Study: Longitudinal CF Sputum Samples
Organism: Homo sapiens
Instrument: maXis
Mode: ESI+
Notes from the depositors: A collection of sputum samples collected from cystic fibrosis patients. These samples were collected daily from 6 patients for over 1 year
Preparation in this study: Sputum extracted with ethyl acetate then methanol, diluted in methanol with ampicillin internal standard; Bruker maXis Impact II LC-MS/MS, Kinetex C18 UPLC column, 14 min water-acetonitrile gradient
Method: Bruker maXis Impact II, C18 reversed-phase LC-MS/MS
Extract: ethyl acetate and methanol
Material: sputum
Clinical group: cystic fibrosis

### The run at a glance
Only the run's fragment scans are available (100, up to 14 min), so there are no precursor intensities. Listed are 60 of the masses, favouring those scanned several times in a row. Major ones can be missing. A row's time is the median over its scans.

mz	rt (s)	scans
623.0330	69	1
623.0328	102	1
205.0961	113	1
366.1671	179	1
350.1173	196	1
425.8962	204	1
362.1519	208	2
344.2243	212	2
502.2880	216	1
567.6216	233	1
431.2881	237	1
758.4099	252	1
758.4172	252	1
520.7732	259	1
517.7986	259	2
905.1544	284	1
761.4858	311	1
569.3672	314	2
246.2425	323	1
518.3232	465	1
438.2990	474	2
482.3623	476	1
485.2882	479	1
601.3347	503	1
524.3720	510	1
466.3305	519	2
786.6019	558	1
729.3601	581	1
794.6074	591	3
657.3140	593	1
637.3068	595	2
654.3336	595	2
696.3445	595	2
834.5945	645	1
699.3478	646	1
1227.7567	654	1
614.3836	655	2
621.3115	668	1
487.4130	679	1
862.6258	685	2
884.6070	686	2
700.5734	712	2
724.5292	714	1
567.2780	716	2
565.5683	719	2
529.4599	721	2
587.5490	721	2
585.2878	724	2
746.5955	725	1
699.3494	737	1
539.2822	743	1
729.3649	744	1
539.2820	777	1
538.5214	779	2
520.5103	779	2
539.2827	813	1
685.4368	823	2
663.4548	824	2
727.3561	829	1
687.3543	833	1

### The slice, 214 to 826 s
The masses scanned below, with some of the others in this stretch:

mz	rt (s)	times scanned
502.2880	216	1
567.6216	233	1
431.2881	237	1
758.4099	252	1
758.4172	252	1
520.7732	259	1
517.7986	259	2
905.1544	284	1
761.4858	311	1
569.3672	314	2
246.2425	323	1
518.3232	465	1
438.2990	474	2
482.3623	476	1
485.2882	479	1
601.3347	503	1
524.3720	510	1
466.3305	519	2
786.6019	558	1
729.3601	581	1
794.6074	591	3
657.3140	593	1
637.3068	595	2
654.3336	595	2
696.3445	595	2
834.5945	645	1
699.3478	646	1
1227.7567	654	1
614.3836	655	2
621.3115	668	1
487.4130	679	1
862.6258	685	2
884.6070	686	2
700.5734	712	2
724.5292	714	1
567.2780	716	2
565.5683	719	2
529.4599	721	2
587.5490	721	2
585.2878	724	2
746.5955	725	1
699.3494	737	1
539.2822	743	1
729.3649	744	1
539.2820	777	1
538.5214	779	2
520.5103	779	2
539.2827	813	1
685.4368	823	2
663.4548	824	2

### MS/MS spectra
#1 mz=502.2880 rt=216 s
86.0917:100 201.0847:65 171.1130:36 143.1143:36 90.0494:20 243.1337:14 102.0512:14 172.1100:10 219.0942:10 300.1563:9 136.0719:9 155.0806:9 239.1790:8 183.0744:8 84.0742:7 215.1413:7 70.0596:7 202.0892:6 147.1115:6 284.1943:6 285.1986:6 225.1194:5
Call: C22H40N5O8+; most likely C22H39N5O8 as [M+H]+. No structure assigned.

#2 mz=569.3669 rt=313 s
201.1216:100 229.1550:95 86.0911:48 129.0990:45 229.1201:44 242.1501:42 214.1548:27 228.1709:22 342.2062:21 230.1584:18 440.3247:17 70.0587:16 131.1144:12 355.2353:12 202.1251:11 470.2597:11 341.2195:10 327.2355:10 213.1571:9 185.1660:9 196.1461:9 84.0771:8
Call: C27H49N6O7+; most likely C27H48N6O7 as [M+H]+. No structure assigned. Estimated probability 0.70.
Assigned peaks:
- m/z 470.2597 C21H36N5O7+
- m/z 355.2353 C17H31N4O4+
- m/z 341.2195 C16H29N4O4+
- m/z 242.1501 C11H20N3O3+
- m/z 229.1550 C11H21N2O3+
- m/z 228.1709 C11H22N3O2+
- m/z 214.1548 C10H20N3O2+
- m/z 185.1660 C10H21N2O+

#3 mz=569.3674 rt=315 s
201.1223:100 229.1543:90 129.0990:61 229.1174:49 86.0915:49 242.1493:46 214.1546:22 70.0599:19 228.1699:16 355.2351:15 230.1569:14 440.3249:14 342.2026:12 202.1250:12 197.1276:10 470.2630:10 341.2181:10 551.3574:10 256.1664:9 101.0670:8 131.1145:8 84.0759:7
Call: C27H49N6O7+; most likely C27H48N6O7 as [M+H]+. No structure assigned. Estimated probability 0.71.
Assigned peaks:
- m/z 551.3574 C27H47N6O6+
- m/z 355.2351 C17H31N4O4+
- m/z 342.2026 C16H28N3O5+
- m/z 341.2181 C16H29N4O4+
- m/z 242.1493 C11H20N3O3+
- m/z 229.1543 C11H21N2O3+
- m/z 228.1699 C11H22N3O2+
- m/z 214.1546 C10H20N3O2+
- m/z 201.1223 C9H17N2O3+
- m/z 197.1276 C10H17N2O2+

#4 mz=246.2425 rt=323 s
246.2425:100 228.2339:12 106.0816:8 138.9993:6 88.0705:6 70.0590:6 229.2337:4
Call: Ion formula C14H32NO2+; adduct and structure open.

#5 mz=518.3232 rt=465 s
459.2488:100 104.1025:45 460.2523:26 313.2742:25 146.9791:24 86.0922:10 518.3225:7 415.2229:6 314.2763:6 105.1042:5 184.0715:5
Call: Likely the lipid LPC 16:0 (C24H50NO7P, [M+Na]+). Estimated probability 0.85.
Assigned peaks:
- m/z 518.3225 precursor
- m/z 459.2488 C21H41NaO7P+
- m/z 415.2229 C19H37NaO6P+
- m/z 313.2742 C19H37O3+

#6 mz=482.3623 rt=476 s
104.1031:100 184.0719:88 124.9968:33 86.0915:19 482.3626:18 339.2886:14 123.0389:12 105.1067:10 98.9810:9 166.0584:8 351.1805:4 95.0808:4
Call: Ion formula C24H53NO6P+; adduct and structure open. This scan alone may not settle the call.

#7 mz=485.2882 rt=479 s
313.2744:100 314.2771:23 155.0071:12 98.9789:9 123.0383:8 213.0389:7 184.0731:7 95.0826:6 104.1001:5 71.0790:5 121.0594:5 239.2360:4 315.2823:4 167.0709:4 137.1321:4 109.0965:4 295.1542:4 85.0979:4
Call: Likely the lipid LPG 16:0 (C22H45O9P, [M+H]+). This ion alone may not settle the call. Estimated probability 0.72.
Assigned peaks:
- m/z 313.2744 C19H37O3+
- m/z 239.2360 C16H31O+
- m/z 213.0389 C9H9O6+
- m/z 167.0709 C9H11O3+
- m/z 137.1321 C10H17+

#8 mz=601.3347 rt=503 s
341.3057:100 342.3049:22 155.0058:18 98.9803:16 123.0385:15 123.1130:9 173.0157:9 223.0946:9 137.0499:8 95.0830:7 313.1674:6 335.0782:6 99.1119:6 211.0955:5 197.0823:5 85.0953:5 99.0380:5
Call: Tentatively the lipid LPI 18:0 (C27H53O12P, [M+H]+). This ion alone may not settle the call. Estimated probability 0.66.
Assigned peaks:
- m/z 341.3057 C21H41O3+
- m/z 223.0946 C12H15O4+
- m/z 211.0955 C11H15O4+

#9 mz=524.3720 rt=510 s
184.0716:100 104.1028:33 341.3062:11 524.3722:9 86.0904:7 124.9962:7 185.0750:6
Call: Ion formula C26H55NO7P+; adduct and structure open. Estimated probability 0.98. Likely class: Glycerophospholipids. This scan alone may not settle the call.
Assigned peaks:
- m/z 524.3722 precursor
- m/z 341.3062 C21H41O3+
- m/z 184.0716 C5H15NO4P+

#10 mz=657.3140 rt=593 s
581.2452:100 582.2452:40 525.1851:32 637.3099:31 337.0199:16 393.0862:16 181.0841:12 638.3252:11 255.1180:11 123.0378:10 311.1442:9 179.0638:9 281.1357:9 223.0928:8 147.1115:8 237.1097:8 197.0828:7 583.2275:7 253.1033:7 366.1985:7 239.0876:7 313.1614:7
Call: Mass differences fit HF to 637.3099. Low-mass fragments fit 147.1115 C6H15N2O2+.

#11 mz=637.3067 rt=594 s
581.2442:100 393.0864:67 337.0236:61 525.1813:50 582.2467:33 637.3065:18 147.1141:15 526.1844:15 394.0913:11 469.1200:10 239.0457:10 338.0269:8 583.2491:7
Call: Ion formula probably C33H51O8P2+. Estimated probability 0.58.
Candidates for C33H50O8P2 [M+H]+, with the chance of each:
- 47% CC(C)(C)c1ccc(OP2(=O)OCC3(CO2)COP(=O)(Oc2ccc(C(C)(C)C)cc2C(C)(C)C)OC3)c(C(C)(C)C)c1
- 53% not listed
Assigned peaks:
- m/z 637.3065 precursor
- m/z 581.2442 C29H43O8P2+
- m/z 525.1813 C25H35O8P2+
- m/z 469.1200 C21H27O8P2+
- m/z 393.0864 C15H23O8P2+

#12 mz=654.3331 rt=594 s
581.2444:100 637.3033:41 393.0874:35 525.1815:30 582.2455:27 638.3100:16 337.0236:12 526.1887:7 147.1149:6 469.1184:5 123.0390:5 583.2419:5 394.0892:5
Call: Mass differences fit NH3 to 637.3033. Tentative formulas, best first: C42H44N3O4+, score 0.25.

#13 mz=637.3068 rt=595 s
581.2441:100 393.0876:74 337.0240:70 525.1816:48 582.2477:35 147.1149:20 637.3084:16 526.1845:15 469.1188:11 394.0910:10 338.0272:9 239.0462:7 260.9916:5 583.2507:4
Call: Ion formula probably C33H51O8P2+. Estimated probability 0.58.
Candidates for C33H50O8P2 [M+H]+, with the chance of each:
- 47% CC(C)(C)c1ccc(OP2(=O)OCC3(CO2)COP(=O)(Oc2ccc(C(C)(C)C)cc2C(C)(C)C)OC3)c(C(C)(C)C)c1
- 53% not listed
Assigned peaks:
- m/z 637.3084 precursor
- m/z 581.2441 C29H43O8P2+
- m/z 525.1816 C25H35O8P2+
- m/z 469.1188 C21H27O8P2+
- m/z 393.0876 C15H23O8P2+
- m/z 260.9916 C5H11O8P2+
- m/z 239.0462 C11H12O4P+

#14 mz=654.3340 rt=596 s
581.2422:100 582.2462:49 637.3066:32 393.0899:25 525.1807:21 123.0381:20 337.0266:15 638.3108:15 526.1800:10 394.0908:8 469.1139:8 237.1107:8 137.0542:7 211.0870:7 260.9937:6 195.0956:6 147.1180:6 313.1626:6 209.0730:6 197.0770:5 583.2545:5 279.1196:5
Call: Ion formula probably C33H54NO8P2+. The call may need more than this one scan. Estimated probability 0.53.
Assigned peaks:
- m/z 637.3066 C33H51O8P2+
- m/z 583.2545 C29H45O8P2+
- m/z 581.2422 C29H43O8P2+
- m/z 525.1807 C25H35O8P2+
- m/z 469.1139 C21H27O8P2+
- m/z 279.1196 C15H19O5+
- m/z 237.1107 C13H17O4+

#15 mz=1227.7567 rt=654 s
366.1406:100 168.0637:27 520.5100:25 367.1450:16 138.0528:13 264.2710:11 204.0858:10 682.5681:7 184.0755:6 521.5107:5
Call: [M+H]+ of C60H110N2O23; a weak lead is CCCCCCCCCCCCCC=CC(O)C(COC1OC(CO)C(OC2OC(CO)C(OC3OC(CO)C(O)C(O)C3NC(C)=O)C(OC3OC(CO)C(O)C(O)C3O)C2O)C(O)C1O)NC(=O)CCCCCCCCCCCCCCC or something close to it. Estimated probability 0.52.
Assigned peaks:
- m/z 366.1406 C14H24NO10+
- m/z 204.0858 C8H14NO5+
- m/z 184.0755 C12H10NO+
- m/z 168.0637 C8H10NO3+

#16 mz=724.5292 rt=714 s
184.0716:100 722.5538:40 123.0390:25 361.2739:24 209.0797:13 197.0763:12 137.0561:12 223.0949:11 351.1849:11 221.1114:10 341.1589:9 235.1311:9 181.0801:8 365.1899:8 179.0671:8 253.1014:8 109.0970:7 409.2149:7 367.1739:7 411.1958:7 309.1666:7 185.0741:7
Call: Ion formula probably C41H75NO7P+. Estimated probability 0.59. Likely class: Glycerophospholipids.
Assigned peaks:
- m/z 411.1958 C21H32O6P+
- m/z 409.2149 C22H34O5P+
- m/z 361.2739 C23H37O3+
- m/z 253.1014 C20H13+
- m/z 235.1311 C14H19O3+
- m/z 223.0949 C12H15O4+
- m/z 209.0797 C11H13O4+
- m/z 184.0716 C5H15NO4P+

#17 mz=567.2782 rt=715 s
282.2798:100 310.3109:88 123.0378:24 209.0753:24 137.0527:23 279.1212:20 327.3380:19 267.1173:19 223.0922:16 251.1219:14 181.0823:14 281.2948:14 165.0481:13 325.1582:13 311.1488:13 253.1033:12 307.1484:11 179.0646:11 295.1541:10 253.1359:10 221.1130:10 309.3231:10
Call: Ion formula probably C29H43O11+. The call may need more than this one scan. Some main peaks are unassigned, so the spectrum may be mixed.

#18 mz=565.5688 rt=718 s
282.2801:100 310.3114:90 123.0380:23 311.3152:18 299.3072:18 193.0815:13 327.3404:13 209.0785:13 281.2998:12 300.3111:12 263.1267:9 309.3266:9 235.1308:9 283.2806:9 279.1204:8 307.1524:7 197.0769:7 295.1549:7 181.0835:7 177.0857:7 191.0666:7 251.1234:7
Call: Ion formula probably C36H73N2O2+. This scan alone may not settle the call. Estimated probability 0.81.
Candidates for C36H72N2O2 [M+H]+, with the chance of each:
- 25% N-[2-(hexadecanoylamino)ethyl]octadecanamide, CCCCCCCCCCCCCCCCCC(=O)NCCNC(=O)CCCCCCCCCCCCCCC
- 7% N-[4-(hexadecanoylamino)butyl]hexadecanamide, CCCCCCCCCCCCCCCC(=O)NCCCCNC(=O)CCCCCCCCCCCCCCC
- 68% not listed
Assigned peaks:
- m/z 310.3114 C20H40NO+
- m/z 309.3266 C20H41N2+
- m/z 299.3072 C18H39N2O+
- m/z 282.2801 C18H36NO+

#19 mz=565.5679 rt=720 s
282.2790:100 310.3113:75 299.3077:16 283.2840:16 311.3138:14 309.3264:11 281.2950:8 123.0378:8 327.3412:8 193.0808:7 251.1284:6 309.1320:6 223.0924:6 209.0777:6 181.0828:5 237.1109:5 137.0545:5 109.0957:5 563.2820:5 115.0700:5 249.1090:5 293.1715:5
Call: Ion formula probably C36H73N2O2+. This scan alone may not settle the call. Estimated probability 0.81.
Candidates for C36H72N2O2 [M+H]+, with the chance of each:
- 25% N-[2-(hexadecanoylamino)ethyl]octadecanamide, CCCCCCCCCCCCCCCCCC(=O)NCCNC(=O)CCCCCCCCCCCCCCC
- 7% N-[4-(hexadecanoylamino)butyl]hexadecanamide, CCCCCCCCCCCCCCCC(=O)NCCCCNC(=O)CCCCCCCCCCCCCCC
- 68% not listed
Assigned peaks:
- m/z 310.3113 C20H40NO+
- m/z 309.3264 C20H41N2+
- m/z 282.2790 C18H36NO+
- m/z 281.2950 C18H37N2+

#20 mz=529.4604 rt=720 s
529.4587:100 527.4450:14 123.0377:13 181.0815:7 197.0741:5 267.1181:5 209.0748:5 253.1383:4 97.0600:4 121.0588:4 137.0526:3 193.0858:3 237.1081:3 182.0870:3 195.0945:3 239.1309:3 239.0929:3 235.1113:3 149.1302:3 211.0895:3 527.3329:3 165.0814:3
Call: Ion formula C33H62NaO3+; adduct and structure open. This ion alone may not settle the call.

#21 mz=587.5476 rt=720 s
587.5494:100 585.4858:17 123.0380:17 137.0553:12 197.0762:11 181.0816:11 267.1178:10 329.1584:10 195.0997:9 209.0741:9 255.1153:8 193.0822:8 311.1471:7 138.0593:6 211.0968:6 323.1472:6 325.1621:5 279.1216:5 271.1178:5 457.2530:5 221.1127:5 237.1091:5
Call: Ion formula probably C36H72N2NaO2+. This ion alone may not settle the call.

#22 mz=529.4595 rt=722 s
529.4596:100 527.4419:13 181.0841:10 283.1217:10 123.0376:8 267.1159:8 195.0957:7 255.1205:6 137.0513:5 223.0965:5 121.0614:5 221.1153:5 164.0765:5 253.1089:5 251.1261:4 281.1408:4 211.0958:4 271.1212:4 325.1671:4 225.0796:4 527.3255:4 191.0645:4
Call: Ion formula C33H62NaO3+; adduct and structure open. This ion alone may not settle the call.

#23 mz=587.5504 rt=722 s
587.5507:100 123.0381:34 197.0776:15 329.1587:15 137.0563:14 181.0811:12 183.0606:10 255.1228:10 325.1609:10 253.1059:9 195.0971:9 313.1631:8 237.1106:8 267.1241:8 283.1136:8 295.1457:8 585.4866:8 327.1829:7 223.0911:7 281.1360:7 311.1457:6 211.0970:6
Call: Ion formula probably C36H72N2NaO2+. This ion alone may not settle the call.

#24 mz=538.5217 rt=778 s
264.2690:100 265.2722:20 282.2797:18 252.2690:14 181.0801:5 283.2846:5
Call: Likely the lipid Cer 34:1;O2 (C34H67NO3, [M+H]+). Estimated probability 0.76.
Assigned peaks:
- m/z 282.2797 C18H36NO+
- m/z 264.2690 C18H34N+
- m/z 252.2690 C17H34N+

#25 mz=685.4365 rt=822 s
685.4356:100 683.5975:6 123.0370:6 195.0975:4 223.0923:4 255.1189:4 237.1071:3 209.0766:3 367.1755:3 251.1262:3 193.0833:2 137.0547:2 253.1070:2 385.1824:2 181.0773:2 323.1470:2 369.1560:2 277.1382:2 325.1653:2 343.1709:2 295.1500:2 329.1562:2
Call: Ion formula C42H63NaO4P+; adduct and structure open. This ion alone may not settle the call.

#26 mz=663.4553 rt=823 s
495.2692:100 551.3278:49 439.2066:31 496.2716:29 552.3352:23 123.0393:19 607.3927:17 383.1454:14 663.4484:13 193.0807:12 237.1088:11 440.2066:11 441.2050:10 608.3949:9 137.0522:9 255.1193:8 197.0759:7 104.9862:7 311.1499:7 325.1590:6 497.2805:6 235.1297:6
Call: Likely Tris(2,4-di-tert-butylphenyl)phosphate, CC(C)(C)c1ccc(OP(=O)(Oc2ccc(C(C)(C)C)cc2C(C)(C)C)Oc2ccc(C(C)(C)C)cc2C(C)(C)C)c(C(C)(C)C)c1 or a close isomer (C42H63O4P, [M+H]+). This scan alone may not settle the call. Estimated probability 0.71.
Candidates for C42H63O4P [M+H]+, with the chance of each:
- 42% Tris(2,4-di-tert-butylphenyl)phosphate, CC(C)(C)c1ccc(OP(=O)(Oc2ccc(C(C)(C)C)cc2C(C)(C)C)Oc2ccc(C(C)(C)C)cc2C(C)(C)C)c(C(C)(C)C)c1
- 4% tris(2,5-ditert-butylphenyl) phosphate, CC(C)(C)c1ccc(C(C)(C)C)c(OP(=O)(Oc2cc(C(C)(C)C)ccc2C(C)(C)C)Oc2cc(C(C)(C)C)ccc2C(C)(C)C)c1
- 3% tris(2,6-ditert-butylphenyl) phosphate, CC(C)(C)c1cccc(C(C)(C)C)c1OP(=O)(Oc1c(C(C)(C)C)cccc1C(C)(C)C)Oc1c(C(C)(C)C)cccc1C(C)(C)C
- 51% not listed
Assigned peaks:
- m/z 663.4484 precursor
- m/z 607.3927 C38H56O4P+
- m/z 551.3278 C34H48O4P+
- m/z 497.2805 C30H42O4P+
- m/z 495.2692 C30H40O4P+
- m/z 325.1590 C24H21O+

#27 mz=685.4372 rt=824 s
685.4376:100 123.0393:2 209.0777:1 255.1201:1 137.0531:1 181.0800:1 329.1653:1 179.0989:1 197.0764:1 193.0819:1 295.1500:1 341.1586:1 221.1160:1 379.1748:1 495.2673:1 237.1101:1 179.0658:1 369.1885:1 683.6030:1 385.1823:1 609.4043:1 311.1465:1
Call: Elutes with scan 26, and the two masses fit one molecule, C42H63O4P, as [M+H]+ there and [M+Na]+ here. The ion is then C42H63NaO4P+.

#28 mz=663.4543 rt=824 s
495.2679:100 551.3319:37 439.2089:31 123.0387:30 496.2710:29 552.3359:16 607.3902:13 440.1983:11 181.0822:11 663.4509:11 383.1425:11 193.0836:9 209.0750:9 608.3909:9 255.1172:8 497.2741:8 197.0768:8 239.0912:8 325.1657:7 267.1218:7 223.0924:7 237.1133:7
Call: [M+H]+ of C42H63O4P; best candidate, uncertain: Tris(2,4-di-tert-butylphenyl)phosphate, CC(C)(C)c1ccc(OP(=O)(Oc2ccc(C(C)(C)C)cc2C(C)(C)C)Oc2ccc(C(C)(C)C)cc2C(C)(C)C)c(C(C)(C)C)c1. Estimated probability 0.53. Likely class: Organic phosphoric acids and derivatives.
Candidates for C42H63O4P [M+H]+, with the chance of each:
- 53% Tris(2,4-di-tert-butylphenyl)phosphate, CC(C)(C)c1ccc(OP(=O)(Oc2ccc(C(C)(C)C)cc2C(C)(C)C)Oc2ccc(C(C)(C)C)cc2C(C)(C)C)c(C(C)(C)C)c1
- 6% tris(2,6-ditert-butylphenyl) phosphate, CC(C)(C)c1cccc(C(C)(C)C)c1OP(=O)(Oc1c(C(C)(C)C)cccc1C(C)(C)C)Oc1c(C(C)(C)C)cccc1C(C)(C)C
- 4% tris(2,5-ditert-butylphenyl) phosphate, CC(C)(C)c1ccc(C(C)(C)C)c(OP(=O)(Oc2cc(C(C)(C)C)ccc2C(C)(C)C)Oc2cc(C(C)(C)C)ccc2C(C)(C)C)c1
- 37% not listed
Assigned peaks:
- m/z 663.4509 precursor
- m/z 607.3902 C38H56O4P+
- m/z 551.3319 C34H48O4P+
- m/z 495.2679 C30H40O4P+
- m/z 383.1425 C22H24O4P+
- m/z 255.1172 C20H15+

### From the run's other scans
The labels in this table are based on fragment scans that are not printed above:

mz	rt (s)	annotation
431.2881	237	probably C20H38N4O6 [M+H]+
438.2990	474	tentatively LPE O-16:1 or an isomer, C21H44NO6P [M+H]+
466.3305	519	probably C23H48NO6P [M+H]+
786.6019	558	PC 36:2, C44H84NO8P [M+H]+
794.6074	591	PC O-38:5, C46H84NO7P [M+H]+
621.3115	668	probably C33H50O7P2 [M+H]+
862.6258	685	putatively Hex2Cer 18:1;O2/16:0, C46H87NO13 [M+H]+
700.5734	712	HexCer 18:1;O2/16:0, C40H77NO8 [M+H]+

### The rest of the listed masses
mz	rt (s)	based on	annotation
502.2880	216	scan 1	probably C22H39N5O8 [M+H]+
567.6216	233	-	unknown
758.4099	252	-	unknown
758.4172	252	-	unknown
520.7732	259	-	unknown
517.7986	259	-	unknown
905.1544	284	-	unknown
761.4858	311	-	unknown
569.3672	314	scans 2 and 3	probably C27H48N6O7 [M+H]+
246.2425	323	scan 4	probably C14H32NO2+
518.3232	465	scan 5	likely LPC 16:0, C24H50NO7P [M+Na]+
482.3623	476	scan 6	probably C24H53NO6P+
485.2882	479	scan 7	likely LPG 16:0, C22H45O9P [M+H]+
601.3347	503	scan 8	tentatively LPI 18:0, C27H53O12P [M+H]+
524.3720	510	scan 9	probably C26H55NO7P+
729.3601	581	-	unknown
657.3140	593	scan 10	unknown
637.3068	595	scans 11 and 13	tentatively C33H51O8P2+
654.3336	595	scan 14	tentatively C33H54NO8P2+
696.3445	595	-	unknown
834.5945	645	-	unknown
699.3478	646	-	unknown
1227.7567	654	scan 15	tentatively CCCCCCCCCCCCCC=CC(O)C(COC1OC(CO)C(OC2OC(CO)C(OC3OC(CO)C(O)C(O)C3NC(C)=O)C(OC3OC(CO)C(O)C(O)C3O)C2O)C(O)C1O)NC(=O)CCCCCCCCCCCCCCC or an isomer, C60H110N2O23 [M+H]+
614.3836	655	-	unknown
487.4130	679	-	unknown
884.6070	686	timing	probably [M+Na]+ of the molecule that gives 862.6258 (putatively Hex2Cer 18:1;O2/16:0)
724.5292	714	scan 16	tentatively C41H75NO7P+
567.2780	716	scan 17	tentatively C29H43O11+ (the spectrum may be mixed)
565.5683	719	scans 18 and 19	tentatively C36H73N2O2+
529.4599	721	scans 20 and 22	probably C33H62NaO3+
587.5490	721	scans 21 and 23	tentatively C36H72N2NaO2+
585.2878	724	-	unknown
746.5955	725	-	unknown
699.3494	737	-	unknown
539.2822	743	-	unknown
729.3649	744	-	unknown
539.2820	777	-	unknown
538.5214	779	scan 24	likely Cer 34:1;O2, C34H67NO3 [M+H]+
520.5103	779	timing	probably [M+H-H2O]+ of the molecule that gives 538.5214 (likely Cer 34:1;O2)
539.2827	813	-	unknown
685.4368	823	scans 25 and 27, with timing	probably [M+Na]+ of the molecule that gives 663.4548 (likely Tris(2,4-di-tert-butylphenyl)phosphate or an isomer), usually a lab contaminant
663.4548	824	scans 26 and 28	likely Tris(2,4-di-tert-butylphenyl)phosphate or an isomer, C42H63O4P [M+H]+, usually a lab contaminant

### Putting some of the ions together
- At 685 s, 2 masses probably come from one molecule, putatively Hex2Cer 18:1;O2/16:0 (C46H87NO13): 862.6258 [M+H]+ and 884.6070 [M+Na]+.
- At 779 s, 2 masses probably come from one molecule, likely Cer 34:1;O2 (C34H67NO3): 538.5214 [M+H]+ and 520.5103 [M+H-H2O]+.
- At 824 s, 2 masses probably come from one molecule, likely Tris(2,4-di-tert-butylphenyl)phosphate or an isomer (C42H63O4P), usually a lab contaminant: 663.4548 [M+H]+ and 685.4368 [M+Na]+.